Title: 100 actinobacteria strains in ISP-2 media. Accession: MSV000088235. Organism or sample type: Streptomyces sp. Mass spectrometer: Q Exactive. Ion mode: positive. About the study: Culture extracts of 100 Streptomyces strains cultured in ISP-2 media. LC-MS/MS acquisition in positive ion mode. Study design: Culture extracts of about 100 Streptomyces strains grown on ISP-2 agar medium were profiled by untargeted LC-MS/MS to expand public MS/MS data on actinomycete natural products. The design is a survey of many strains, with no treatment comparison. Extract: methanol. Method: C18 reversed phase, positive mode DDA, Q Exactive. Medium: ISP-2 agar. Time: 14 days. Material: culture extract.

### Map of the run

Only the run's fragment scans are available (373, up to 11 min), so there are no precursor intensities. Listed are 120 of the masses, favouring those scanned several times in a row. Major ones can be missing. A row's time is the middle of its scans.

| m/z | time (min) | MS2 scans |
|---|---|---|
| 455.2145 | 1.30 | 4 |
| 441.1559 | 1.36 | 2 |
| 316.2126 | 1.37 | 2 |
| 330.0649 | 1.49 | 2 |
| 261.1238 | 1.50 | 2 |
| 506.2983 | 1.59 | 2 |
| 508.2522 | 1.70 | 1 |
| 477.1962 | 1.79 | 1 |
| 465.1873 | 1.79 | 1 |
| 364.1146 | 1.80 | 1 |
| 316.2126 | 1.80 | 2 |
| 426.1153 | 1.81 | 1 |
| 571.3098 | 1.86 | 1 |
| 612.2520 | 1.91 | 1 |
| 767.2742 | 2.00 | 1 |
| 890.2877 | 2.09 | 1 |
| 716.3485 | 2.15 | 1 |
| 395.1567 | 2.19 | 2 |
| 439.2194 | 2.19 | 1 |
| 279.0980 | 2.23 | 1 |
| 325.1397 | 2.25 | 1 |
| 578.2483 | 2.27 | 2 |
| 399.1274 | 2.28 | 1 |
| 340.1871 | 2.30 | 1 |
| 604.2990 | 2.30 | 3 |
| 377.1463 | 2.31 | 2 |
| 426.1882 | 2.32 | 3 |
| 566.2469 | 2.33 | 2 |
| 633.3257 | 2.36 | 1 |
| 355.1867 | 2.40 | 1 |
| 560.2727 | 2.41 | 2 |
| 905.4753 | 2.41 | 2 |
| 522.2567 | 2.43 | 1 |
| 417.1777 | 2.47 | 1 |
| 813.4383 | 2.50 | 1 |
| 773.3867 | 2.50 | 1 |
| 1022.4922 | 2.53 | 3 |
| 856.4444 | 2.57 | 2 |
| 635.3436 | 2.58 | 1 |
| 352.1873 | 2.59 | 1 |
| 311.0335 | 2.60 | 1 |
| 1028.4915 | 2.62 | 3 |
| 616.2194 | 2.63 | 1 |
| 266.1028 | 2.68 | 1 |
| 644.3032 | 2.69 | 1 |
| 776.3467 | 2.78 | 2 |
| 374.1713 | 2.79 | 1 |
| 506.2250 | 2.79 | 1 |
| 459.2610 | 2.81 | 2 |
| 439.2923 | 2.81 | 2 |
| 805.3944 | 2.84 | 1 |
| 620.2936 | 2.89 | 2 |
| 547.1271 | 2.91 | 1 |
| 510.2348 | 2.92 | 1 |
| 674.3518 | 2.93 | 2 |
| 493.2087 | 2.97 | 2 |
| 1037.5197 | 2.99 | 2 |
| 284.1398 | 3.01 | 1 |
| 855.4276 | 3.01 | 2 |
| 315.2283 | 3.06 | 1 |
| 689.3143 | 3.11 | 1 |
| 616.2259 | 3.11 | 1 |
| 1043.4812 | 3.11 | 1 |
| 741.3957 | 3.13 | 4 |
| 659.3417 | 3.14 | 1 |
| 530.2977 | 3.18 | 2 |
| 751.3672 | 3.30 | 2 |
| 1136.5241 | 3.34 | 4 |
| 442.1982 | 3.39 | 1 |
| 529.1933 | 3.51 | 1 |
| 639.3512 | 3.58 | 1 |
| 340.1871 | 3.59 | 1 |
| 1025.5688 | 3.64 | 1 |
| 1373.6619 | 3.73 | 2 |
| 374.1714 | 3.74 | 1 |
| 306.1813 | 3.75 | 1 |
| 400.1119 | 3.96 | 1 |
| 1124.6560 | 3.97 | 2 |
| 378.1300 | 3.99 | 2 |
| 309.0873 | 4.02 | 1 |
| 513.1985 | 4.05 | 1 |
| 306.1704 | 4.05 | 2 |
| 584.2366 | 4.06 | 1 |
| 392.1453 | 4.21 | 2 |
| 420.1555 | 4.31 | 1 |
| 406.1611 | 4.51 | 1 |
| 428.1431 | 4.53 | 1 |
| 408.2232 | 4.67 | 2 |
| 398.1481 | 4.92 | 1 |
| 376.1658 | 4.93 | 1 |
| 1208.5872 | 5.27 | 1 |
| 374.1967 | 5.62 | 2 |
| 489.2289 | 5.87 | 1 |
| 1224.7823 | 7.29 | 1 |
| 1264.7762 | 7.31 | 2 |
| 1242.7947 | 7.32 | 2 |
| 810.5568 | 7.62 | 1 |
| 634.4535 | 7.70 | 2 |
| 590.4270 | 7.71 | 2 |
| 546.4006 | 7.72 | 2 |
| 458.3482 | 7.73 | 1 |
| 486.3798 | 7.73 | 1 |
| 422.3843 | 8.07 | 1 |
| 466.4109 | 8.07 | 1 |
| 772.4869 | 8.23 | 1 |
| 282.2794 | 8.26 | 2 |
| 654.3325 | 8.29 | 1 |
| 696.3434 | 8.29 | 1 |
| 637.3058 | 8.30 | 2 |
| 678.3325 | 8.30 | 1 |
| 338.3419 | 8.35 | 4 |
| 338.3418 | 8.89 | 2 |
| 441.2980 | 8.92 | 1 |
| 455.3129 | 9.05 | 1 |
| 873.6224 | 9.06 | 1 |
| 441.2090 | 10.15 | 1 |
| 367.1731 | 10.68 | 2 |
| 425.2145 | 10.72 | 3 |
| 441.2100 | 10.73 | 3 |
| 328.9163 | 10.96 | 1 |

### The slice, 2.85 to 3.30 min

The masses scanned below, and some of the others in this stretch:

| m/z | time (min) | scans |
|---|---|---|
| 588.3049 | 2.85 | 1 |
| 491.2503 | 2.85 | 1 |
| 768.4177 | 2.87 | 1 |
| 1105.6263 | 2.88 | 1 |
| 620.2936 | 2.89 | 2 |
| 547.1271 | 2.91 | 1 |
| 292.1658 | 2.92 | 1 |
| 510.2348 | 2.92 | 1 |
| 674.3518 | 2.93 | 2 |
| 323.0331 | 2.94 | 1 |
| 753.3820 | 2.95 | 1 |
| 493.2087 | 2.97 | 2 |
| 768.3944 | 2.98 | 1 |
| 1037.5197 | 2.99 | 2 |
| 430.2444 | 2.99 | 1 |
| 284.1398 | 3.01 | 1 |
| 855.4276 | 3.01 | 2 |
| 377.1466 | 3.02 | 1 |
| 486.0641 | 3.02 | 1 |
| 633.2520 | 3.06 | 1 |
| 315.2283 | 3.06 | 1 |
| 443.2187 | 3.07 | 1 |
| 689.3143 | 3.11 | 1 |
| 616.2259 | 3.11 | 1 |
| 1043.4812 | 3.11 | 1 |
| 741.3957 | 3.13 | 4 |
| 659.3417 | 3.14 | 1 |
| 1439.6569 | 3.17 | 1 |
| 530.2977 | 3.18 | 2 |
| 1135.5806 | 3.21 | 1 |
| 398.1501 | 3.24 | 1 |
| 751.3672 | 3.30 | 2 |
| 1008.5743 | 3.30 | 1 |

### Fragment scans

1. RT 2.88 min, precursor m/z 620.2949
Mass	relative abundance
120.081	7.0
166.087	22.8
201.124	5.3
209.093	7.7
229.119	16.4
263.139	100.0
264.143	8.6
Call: Composition C29H42N5O10+; not identified further.
Fragment ions: m/z 263.139 C14H19N2O3+; m/z 229.119 C10H17N2O4+; m/z 209.093 C10H13N2O3+; m/z 201.124 C9H17N2O3+; m/z 166.087 C9H12NO2+; m/z 120.081 C8H10N+

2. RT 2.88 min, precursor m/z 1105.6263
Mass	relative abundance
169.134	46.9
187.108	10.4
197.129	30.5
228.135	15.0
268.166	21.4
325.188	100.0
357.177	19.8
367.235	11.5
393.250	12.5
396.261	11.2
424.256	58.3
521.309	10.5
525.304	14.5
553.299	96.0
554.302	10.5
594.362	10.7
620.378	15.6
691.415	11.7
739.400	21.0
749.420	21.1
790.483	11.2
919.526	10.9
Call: Fragments with one fitting formula: 169.134 C9H17N2O+.

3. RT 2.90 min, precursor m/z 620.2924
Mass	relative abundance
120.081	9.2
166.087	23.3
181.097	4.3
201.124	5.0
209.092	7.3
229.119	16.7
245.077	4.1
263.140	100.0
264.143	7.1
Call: Ion C29H42N5O10+, likely [M+H]+ of C29H41N5O10; structure open.
Fragment ions: m/z 263.140 C14H19N2O3+; m/z 245.077 C9H13N2O6+; m/z 229.119 C10H17N2O4+; m/z 209.092 C10H13N2O3+; m/z 201.124 C9H17N2O3+; m/z 181.097 C9H13N2O2+; m/z 166.087 C9H12NO2+; m/z 120.081 C8H10N+
Chance of each structure for C29H41N5O10 [M+H]+: 0.06 CC(C)CC(N)C(=O)NC(CC(=O)O)C(=O)NC(CCC(=O)O)C(=O)N1CCCC1C(=O)NC(Cc1ccccc1)C(=O)O (in silico); 0.05 CCC(C)C(N)C(=O)NC(CC(=O)O)C(=O)NC(CCC(=O)O)C(=O)N1CCCC1C(=O)NC(Cc1ccccc1)C(=O)O (in silico); 0.89 other

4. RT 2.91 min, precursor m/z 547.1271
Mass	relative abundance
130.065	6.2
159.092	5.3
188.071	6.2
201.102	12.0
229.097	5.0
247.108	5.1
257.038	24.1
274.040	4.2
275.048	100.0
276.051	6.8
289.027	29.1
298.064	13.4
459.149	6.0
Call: Fragments with one fitting formula: 159.092 C10H11N2+, 130.065 C9H8N+.

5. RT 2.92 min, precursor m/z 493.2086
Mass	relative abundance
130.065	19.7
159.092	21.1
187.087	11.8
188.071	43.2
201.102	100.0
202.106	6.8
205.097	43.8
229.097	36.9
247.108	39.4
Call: Composition C26H29N4O6+; not identified further. Likely class: Carboxylic acids and derivatives.
Fragment ions: m/z 247.108 C13H15N2O3+; m/z 229.097 C13H13N2O2+; m/z 205.097 C11H13N2O2+; m/z 201.102 C12H13N2O+; m/z 188.071 C11H10NO2+; m/z 187.087 C11H11N2O+; m/z 159.092 C10H11N2+; m/z 130.065 C9H8N+

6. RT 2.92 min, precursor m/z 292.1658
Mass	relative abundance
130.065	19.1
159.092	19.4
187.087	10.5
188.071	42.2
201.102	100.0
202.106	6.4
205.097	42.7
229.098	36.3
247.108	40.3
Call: Ion C15H22N3O3+, likely [M+NH4]+ of C15H18N2O3; structure open. Likely class: Carboxylic acids and derivatives.
Fragment ions: m/z 247.108 C13H15N2O3+ (loss of C2H7N); m/z 229.098 C13H13N2O2+; m/z 205.097 C11H13N2O2+ (loss of C4H9NO); m/z 201.102 C12H13N2O+ (loss of C3H9NO2); m/z 188.071 C11H10NO2+; m/z 187.087 C11H11N2O+; m/z 159.092 C10H11N2+; m/z 130.065 C9H8N+

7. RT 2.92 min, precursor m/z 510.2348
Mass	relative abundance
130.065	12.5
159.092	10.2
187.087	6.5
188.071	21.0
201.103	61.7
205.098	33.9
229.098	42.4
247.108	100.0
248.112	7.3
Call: Candidate ion formulas, none certain: C26H32N5O6+ 0.11. Fragments with one fitting formula: 159.092 C10H11N2+, 130.065 C9H8N+.

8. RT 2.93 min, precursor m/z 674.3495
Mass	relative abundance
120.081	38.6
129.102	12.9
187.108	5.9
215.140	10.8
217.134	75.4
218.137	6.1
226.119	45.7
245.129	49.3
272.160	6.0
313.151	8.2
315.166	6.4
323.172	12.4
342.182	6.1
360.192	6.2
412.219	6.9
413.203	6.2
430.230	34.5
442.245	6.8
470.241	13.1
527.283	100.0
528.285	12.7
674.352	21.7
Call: [M+H]+ of C32H47N7O9; probably CC(C)C(NC(=O)C(CO)NC(=O)C(CCC(N)=O)NC(=O)C1CCCN1C(=O)C1CCCN1C(=O)C(N)Cc1ccccc1)C(=O)O or a near isomer. Likely class: Polypeptides.
Fragment ions: m/z 674.352 C32H48N7O9+ (precursor); m/z 527.283 C23H39N6O8+; m/z 430.230 C18H32N5O7+; m/z 413.203 C18H29N4O7+; m/z 412.219 C18H30N5O6+; m/z 342.182 C19H24N3O3+; m/z 323.172 C15H23N4O4+; m/z 245.129 C14H17N2O2+; m/z 226.119 C10H16N3O3+; m/z 217.134 C13H17N2O+; m/z 215.140 C10H19N2O3+; m/z 187.108 C8H15N2O3+; m/z 129.102 C6H13N2O+; m/z 120.081 C8H10N+

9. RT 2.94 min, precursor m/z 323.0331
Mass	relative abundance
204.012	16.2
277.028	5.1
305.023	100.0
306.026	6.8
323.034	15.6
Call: Ion C13H11N2O6S+, likely [M+H]+ of C13H10N2O6S; structure open.
Fragment ions: m/z 323.034 C13H11N2O6S+ (precursor); m/z 305.023 C13H9N2O5S+ (loss of H2O); m/z 277.028 C12H9N2O4S+ (loss of CH2O2); m/z 204.012 C10H6NO2S+

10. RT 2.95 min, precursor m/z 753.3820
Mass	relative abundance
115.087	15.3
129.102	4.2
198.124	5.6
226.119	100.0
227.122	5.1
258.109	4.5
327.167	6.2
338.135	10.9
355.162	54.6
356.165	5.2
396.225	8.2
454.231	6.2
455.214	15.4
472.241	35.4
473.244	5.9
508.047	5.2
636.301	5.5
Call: Ion C33H53N8O12+, likely [M+H]+ of C33H52N8O12; structure open.
Fragment ions: m/z 226.119 C10H16N3O3+; m/z 198.124 C9H16N3O2+; m/z 129.102 C6H13N2O+; m/z 115.087 C5H11N2O+

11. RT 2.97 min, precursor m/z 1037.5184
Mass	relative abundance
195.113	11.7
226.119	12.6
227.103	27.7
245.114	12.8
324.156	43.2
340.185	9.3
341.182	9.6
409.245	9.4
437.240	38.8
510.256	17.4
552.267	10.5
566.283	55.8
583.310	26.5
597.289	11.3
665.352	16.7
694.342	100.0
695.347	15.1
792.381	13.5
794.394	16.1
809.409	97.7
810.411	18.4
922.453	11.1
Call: Not annotated.

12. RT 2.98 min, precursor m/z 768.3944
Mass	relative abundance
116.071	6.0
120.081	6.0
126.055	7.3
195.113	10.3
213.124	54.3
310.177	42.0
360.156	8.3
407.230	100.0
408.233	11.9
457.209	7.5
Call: Ion C38H54N7O10+, likely [M+H]+ of C38H53N7O10; structure open.
Fragment ions: m/z 213.124 C10H17N2O3+; m/z 195.113 C10H15N2O2+; m/z 126.055 C6H8NO2+; m/z 120.081 C8H10N+; m/z 116.071 C5H10NO2+

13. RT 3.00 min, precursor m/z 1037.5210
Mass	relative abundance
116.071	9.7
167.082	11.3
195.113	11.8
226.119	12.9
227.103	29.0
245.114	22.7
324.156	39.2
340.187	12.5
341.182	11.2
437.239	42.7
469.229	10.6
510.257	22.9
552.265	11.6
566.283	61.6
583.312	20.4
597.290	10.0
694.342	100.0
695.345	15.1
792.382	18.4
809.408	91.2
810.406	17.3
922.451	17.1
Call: Ion C48H74N10NaO14+, likely [2M+Na]+ of C24H37N5O7; structure open. This ion alone may not settle the call.
Fragment ions: m/z 195.113 C10H15N2O2+; m/z 167.082 C8H11N2O2+; m/z 116.071 C5H10NO2+

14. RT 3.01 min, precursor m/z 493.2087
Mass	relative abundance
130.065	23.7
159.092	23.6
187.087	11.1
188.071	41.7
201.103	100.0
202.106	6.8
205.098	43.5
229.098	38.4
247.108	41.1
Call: Composition C26H29N4O6+; not identified further. Likely class: Carboxylic acids and derivatives.
Fragment ions: m/z 247.108 C13H15N2O3+; m/z 229.098 C13H13N2O2+; m/z 205.098 C11H13N2O2+; m/z 201.103 C12H13N2O+; m/z 188.071 C11H10NO2+; m/z 187.087 C11H11N2O+; m/z 159.092 C10H11N2+; m/z 130.065 C9H8N+

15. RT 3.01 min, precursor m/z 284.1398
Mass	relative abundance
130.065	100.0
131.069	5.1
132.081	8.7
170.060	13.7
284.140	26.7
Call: Neutral formula C16H17N3O2 ([M+H]+); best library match cyclo(L-Trp-L-Pro), SMILES O=C1NC(Cc2c[nH]c3ccccc23)C(=O)N2CCCC12. (Organic acids and derivatives / Carboxylic acids and derivatives).
Fragment ions: m/z 284.140 C16H18N3O2+ (precursor); m/z 170.060 C11H8NO+; m/z 132.081 C9H10N+ from *Cc1c[nH]c2ccccc12; m/z 130.065 C9H8N+ indolylmethyl (quinolinium)

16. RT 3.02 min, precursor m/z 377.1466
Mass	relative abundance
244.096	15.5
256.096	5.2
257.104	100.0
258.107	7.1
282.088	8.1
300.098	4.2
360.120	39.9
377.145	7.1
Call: Likely Riboflavin, Cc1cc2nc3c(=O)[nH]c(=O)nc-3n(CC(O)C(O)C(O)CO)c2cc1C (C17H20N4O6, [M+H]+). Likely class: Pteridines and derivatives.
Fragment ions: m/z 377.145 C17H21N4O6+ (precursor); m/z 360.120 C17H18N3O6+ (loss of NH3); m/z 300.098 C15H14N3O4+ (loss of C2H7NO2); m/z 282.088 C15H12N3O3+; m/z 257.104 C13H13N4O2+ from *Cn1c2nc(=O)[nH]c(=O)c-2nc2cc(C)c(C)cc21; m/z 256.096 C15H14NO3+; m/z 244.096 C14H14NO3+
Chance of each structure for C17H20N4O6 [M+H]+: 0.80 Riboflavin, Cc1cc2nc3c(=O)[nH]c(=O)nc-3n(CC(O)C(O)C(O)CO)c2cc1C; 0.20 other

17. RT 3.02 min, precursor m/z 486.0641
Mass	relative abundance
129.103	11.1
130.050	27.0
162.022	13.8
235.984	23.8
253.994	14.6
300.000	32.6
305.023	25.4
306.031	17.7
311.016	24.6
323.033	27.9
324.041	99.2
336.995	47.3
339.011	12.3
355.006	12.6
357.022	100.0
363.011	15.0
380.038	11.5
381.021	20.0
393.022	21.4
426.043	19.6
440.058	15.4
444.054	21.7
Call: Candidate ion formulas, none certain: C18H20N3O9S2+ 0.18; C15H21NO15P+ 0.13; C17H16N3O14+ 0.08. Precursor loses C2H2O to 444.054, CH2O2 to 440.058, C2H4O2 to 426.043, C5H7NO3 to 357.022. Fragments with one fitting formula: 130.050 C5H8NO3+, 129.103 C6H13N2O+.

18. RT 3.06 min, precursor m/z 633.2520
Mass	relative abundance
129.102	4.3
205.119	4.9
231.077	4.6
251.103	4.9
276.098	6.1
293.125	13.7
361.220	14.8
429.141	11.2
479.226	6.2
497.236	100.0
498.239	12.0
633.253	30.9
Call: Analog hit: Mirubactin | N=C(N)NCCCC(NC(=O)c1cccc(O)c1O)C(=O)NC(CCCN(C=O)OC(=O)c1cccc(O)c1O)C(=O)O | [M+H]+ | delta +28.0313 | +C2H4. So [M+H]+ of C28H36N6O11. The scaffold is a hypothesis.
Fragment ions: m/z 633.253 C28H37N6O11+ (precursor); m/z 361.220 C14H29N6O5+; m/z 293.125 C13H17N4O4+; m/z 276.098 C13H14N3O4+

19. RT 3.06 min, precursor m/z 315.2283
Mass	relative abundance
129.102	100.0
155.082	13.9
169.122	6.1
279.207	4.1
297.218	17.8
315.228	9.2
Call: Ion C16H31N2O4+, likely [M+H]+ of C16H30N2O4; structure open. Likely class: Carboxylic acids and derivatives.
Fragment ions: m/z 315.228 C16H31N2O4+ (precursor); m/z 297.218 C16H29N2O3+ (loss of H2O); m/z 279.207 C16H27N2O2+ (loss of 2 H2O); m/z 169.122 C10H17O2+; m/z 155.082 C7H11N2O2+; m/z 129.102 C6H13N2O+

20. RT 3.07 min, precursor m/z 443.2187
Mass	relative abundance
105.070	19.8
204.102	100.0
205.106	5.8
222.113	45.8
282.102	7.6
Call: Composition C24H31N2O6+; not identified further.
Fragment ions: m/z 222.113 C12H16NO3+; m/z 204.102 C12H14NO2+; m/z 105.070 C8H9+

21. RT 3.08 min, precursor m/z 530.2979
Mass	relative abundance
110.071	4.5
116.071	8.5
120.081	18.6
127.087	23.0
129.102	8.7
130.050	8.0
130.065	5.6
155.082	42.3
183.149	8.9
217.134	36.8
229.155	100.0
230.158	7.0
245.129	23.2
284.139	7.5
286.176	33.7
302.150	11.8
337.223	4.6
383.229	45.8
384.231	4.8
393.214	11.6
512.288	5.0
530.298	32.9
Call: Ion C27H40N5O6+, likely [M+H]+ of C27H39N5O6; structure open. Likely class: Polypeptides.
Fragment ions: m/z 530.298 C27H40N5O6+ (precursor); m/z 512.288 C27H38N5O5+ (loss of H2O); m/z 393.214 C19H29N4O5+; m/z 383.229 C18H31N4O5+; m/z 337.223 C17H29N4O3+; m/z 302.150 C16H20N3O3+; m/z 286.176 C13H24N3O4+; m/z 284.139 C16H18N3O2+; m/z 245.129 C14H17N2O2+; m/z 229.155 C11H21N2O3+; m/z 217.134 C13H17N2O+; m/z 183.149 C10H19N2O+; m/z 155.082 C7H11N2O2+; m/z 130.065 C9H8N+; m/z 130.050 C5H8NO3+; m/z 129.102 C6H13N2O+; m/z 127.087 C6H11N2O+; m/z 120.081 C8H10N+; m/z 116.071 C5H10NO2+; m/z 110.071 C5H8N3+

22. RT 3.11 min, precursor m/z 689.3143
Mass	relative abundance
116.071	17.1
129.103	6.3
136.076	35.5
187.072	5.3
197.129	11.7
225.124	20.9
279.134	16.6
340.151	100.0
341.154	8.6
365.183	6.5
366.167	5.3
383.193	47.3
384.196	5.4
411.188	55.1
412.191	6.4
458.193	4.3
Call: Ion C32H45N6O11+, likely [M+H]+ of C32H44N6O11; structure open. Likely class: Polypeptides.
Fragment ions: m/z 458.193 C23H28N3O7+; m/z 340.151 C15H22N3O6+; m/z 225.124 C11H17N2O3+; m/z 197.129 C10H17N2O2+; m/z 187.072 C7H11N2O4+; m/z 136.076 C8H10NO+; m/z 129.103 C6H13N2O+; m/z 116.071 C5H10NO2+

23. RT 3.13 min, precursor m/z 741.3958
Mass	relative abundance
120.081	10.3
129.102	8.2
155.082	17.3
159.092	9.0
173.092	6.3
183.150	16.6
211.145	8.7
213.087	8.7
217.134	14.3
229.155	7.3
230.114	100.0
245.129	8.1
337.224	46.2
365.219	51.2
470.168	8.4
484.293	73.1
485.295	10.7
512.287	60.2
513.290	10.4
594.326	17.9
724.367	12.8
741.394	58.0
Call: Tentatively CCC(C)C(NC(=O)C1CCCN1C(=O)CNC(=O)C1CCCN1C(=O)C(N)Cc1ccccc1)C(=O)N1CCCC1C(=O)NC(CC(N)=O)C(=O)O or a related isomer (C36H52N8O9, [M+H]+).
Fragment ions: m/z 741.394 C36H53N8O9+ (precursor); m/z 724.367 C36H50N7O9+ (loss of NH3); m/z 470.168 C22H24N5O7+; m/z 245.129 C14H17N2O2+; m/z 229.155 C11H21N2O3+; m/z 217.134 C13H17N2O+; m/z 211.145 C11H19N2O2+; m/z 183.150 C10H19N2O+; m/z 173.092 C7H13N2O3+; m/z 159.092 C10H11N2+; m/z 155.082 C7H11N2O2+; m/z 129.102 C6H13N2O+; m/z 120.081 C8H10N+

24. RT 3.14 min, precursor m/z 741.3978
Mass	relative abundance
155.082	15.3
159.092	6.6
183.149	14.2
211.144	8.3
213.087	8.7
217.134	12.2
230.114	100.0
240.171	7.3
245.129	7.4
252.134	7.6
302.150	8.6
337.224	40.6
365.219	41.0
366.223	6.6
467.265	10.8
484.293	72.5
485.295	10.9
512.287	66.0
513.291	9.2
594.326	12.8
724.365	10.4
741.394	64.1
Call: Tentatively CCC(C)C(NC(=O)C1CCCN1C(=O)CNC(=O)C1CCCN1C(=O)C(N)Cc1ccccc1)C(=O)N1CCCC1C(=O)NC(CC(N)=O)C(=O)O or a related isomer (C36H52N8O9, [M+H]+).
Fragment ions: m/z 741.394 C36H53N8O9+ (precursor); m/z 724.365 C36H50N7O9+ (loss of NH3); m/z 302.150 C16H20N3O3+; m/z 252.134 C12H18N3O3+; m/z 245.129 C14H17N2O2+; m/z 240.171 C12H22N3O2+; m/z 217.134 C13H17N2O+; m/z 211.144 C11H19N2O2+; m/z 183.149 C10H19N2O+; m/z 159.092 C10H11N2+; m/z 155.082 C7H11N2O2+

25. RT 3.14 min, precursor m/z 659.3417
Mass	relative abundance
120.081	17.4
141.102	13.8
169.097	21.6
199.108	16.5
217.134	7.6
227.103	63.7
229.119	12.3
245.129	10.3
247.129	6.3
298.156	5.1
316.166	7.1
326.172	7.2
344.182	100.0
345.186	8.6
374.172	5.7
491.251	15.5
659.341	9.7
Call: Ion C32H47N6O9+, likely [M+H]+ of C32H46N6O9; structure open. Likely class: Carboxylic acids and derivatives.
Fragment ions: m/z 659.341 C32H47N6O9+ (precursor); m/z 491.251 C24H35N4O7+; m/z 374.172 C19H24N3O5+; m/z 344.182 C15H26N3O6+; m/z 326.172 C15H24N3O5+; m/z 316.166 C17H22N3O3+; m/z 298.156 C17H20N3O2+; m/z 245.129 C14H17N2O2+; m/z 217.134 C13H17N2O+; m/z 199.108 C9H15N2O3+; m/z 169.097 C8H13N2O2+; m/z 141.102 C7H13N2O+; m/z 120.081 C8H10N+
Chance of each structure for C32H46N6O9 [M+H]+: 0.23 CC(N)C(=O)N1CCCC1C(=O)NC(Cc1ccccc1)C(=O)N1CCCC1C(=O)NC(CCC(=O)O)C(=O)NC(C(=O)O)C(C)C (in silico); 0.77 other

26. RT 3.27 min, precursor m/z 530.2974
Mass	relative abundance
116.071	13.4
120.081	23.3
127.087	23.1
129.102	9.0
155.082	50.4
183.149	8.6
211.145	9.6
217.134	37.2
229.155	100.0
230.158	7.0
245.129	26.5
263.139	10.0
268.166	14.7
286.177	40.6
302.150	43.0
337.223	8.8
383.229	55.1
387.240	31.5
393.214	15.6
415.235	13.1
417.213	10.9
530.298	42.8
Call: Ion C27H40N5O6+, likely [M+H]+ of C27H39N5O6; structure open. Likely class: Polypeptides.
Fragment ions: m/z 530.298 C27H40N5O6+ (precursor); m/z 417.213 C21H29N4O5+; m/z 415.235 C22H31N4O4+; m/z 393.214 C19H29N4O5+; m/z 387.240 C21H31N4O3+; m/z 383.229 C18H31N4O5+; m/z 337.223 C17H29N4O3+; m/z 302.150 C16H20N3O3+; m/z 286.177 C13H24N3O4+; m/z 268.166 C13H22N3O3+; m/z 263.139 C14H19N2O3+; m/z 245.129 C14H17N2O2+; m/z 229.155 C11H21N2O3+; m/z 217.134 C13H17N2O+; m/z 211.145 C11H19N2O2+; m/z 183.149 C10H19N2O+; m/z 155.082 C7H11N2O2+; m/z 129.102 C6H13N2O+; m/z 127.087 C6H11N2O+; m/z 120.081 C8H10N+; m/z 116.071 C5H10NO2+

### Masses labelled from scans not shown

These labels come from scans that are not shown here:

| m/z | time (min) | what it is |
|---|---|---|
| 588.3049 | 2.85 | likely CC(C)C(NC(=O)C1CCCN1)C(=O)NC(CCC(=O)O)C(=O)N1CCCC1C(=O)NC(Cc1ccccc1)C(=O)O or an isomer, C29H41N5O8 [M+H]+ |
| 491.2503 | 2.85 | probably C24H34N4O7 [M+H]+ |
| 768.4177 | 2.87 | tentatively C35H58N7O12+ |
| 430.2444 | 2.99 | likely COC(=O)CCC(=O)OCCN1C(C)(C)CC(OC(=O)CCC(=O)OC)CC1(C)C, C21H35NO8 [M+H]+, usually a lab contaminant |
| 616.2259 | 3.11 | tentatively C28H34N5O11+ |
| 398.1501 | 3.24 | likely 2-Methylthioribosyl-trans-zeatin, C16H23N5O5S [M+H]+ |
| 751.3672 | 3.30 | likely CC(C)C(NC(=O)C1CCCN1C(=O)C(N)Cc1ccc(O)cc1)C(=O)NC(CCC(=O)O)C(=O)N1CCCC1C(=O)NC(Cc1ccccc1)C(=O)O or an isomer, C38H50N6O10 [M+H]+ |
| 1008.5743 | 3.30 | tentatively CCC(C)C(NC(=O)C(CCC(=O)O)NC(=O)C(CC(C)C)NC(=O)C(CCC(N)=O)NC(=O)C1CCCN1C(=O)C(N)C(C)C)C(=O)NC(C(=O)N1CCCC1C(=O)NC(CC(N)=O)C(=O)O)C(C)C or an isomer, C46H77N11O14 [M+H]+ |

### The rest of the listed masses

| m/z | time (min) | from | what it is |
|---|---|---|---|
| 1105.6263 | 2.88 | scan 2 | no label |
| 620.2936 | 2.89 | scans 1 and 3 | probably C29H41N5O10 [M+H]+ |
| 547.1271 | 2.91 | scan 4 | no label |
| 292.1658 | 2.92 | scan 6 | probably C15H18N2O3 [M+NH4]+ |
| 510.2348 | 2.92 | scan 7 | no label |
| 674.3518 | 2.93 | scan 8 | likely CC(C)C(NC(=O)C(CO)NC(=O)C(CCC(N)=O)NC(=O)C1CCCN1C(=O)C1CCCN1C(=O)C(N)Cc1ccccc1)C(=O)O or an isomer, C32H47N7O9 [M+H]+ |
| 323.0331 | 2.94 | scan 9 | probably C13H10N2O6S [M+H]+ |
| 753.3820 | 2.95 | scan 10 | probably C33H52N8O12 [M+H]+ |
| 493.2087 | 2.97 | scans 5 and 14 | C26H29N4O6+ |
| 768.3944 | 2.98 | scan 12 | probably C38H53N7O10 [M+H]+ |
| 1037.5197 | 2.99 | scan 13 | probably C24H37N5O7 [2M+Na]+ |
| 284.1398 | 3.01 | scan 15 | putatively cyclo(L-Trp-L-Pro), C16H17N3O2 [M+H]+ |
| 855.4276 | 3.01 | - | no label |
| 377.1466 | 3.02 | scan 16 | likely Riboflavin, C17H20N4O6 [M+H]+ |
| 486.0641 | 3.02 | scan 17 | no label |
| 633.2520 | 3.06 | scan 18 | probably C28H36N6O11 [M+H]+ |
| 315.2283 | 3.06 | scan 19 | probably C16H30N2O4 [M+H]+ |
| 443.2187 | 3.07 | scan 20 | C24H31N2O6+ |
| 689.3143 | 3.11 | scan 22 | probably C32H44N6O11 [M+H]+ |
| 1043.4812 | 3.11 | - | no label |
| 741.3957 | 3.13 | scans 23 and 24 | tentatively CCC(C)C(NC(=O)C1CCCN1C(=O)CNC(=O)C1CCCN1C(=O)C(N)Cc1ccccc1)C(=O)N1CCCC1C(=O)NC(CC(N)=O)C(=O)O or an isomer, C36H52N8O9 [M+H]+ |
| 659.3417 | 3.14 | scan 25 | probably C32H46N6O9 [M+H]+ |
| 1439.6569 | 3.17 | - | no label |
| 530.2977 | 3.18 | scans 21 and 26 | probably C27H39N5O6 [M+H]+ |
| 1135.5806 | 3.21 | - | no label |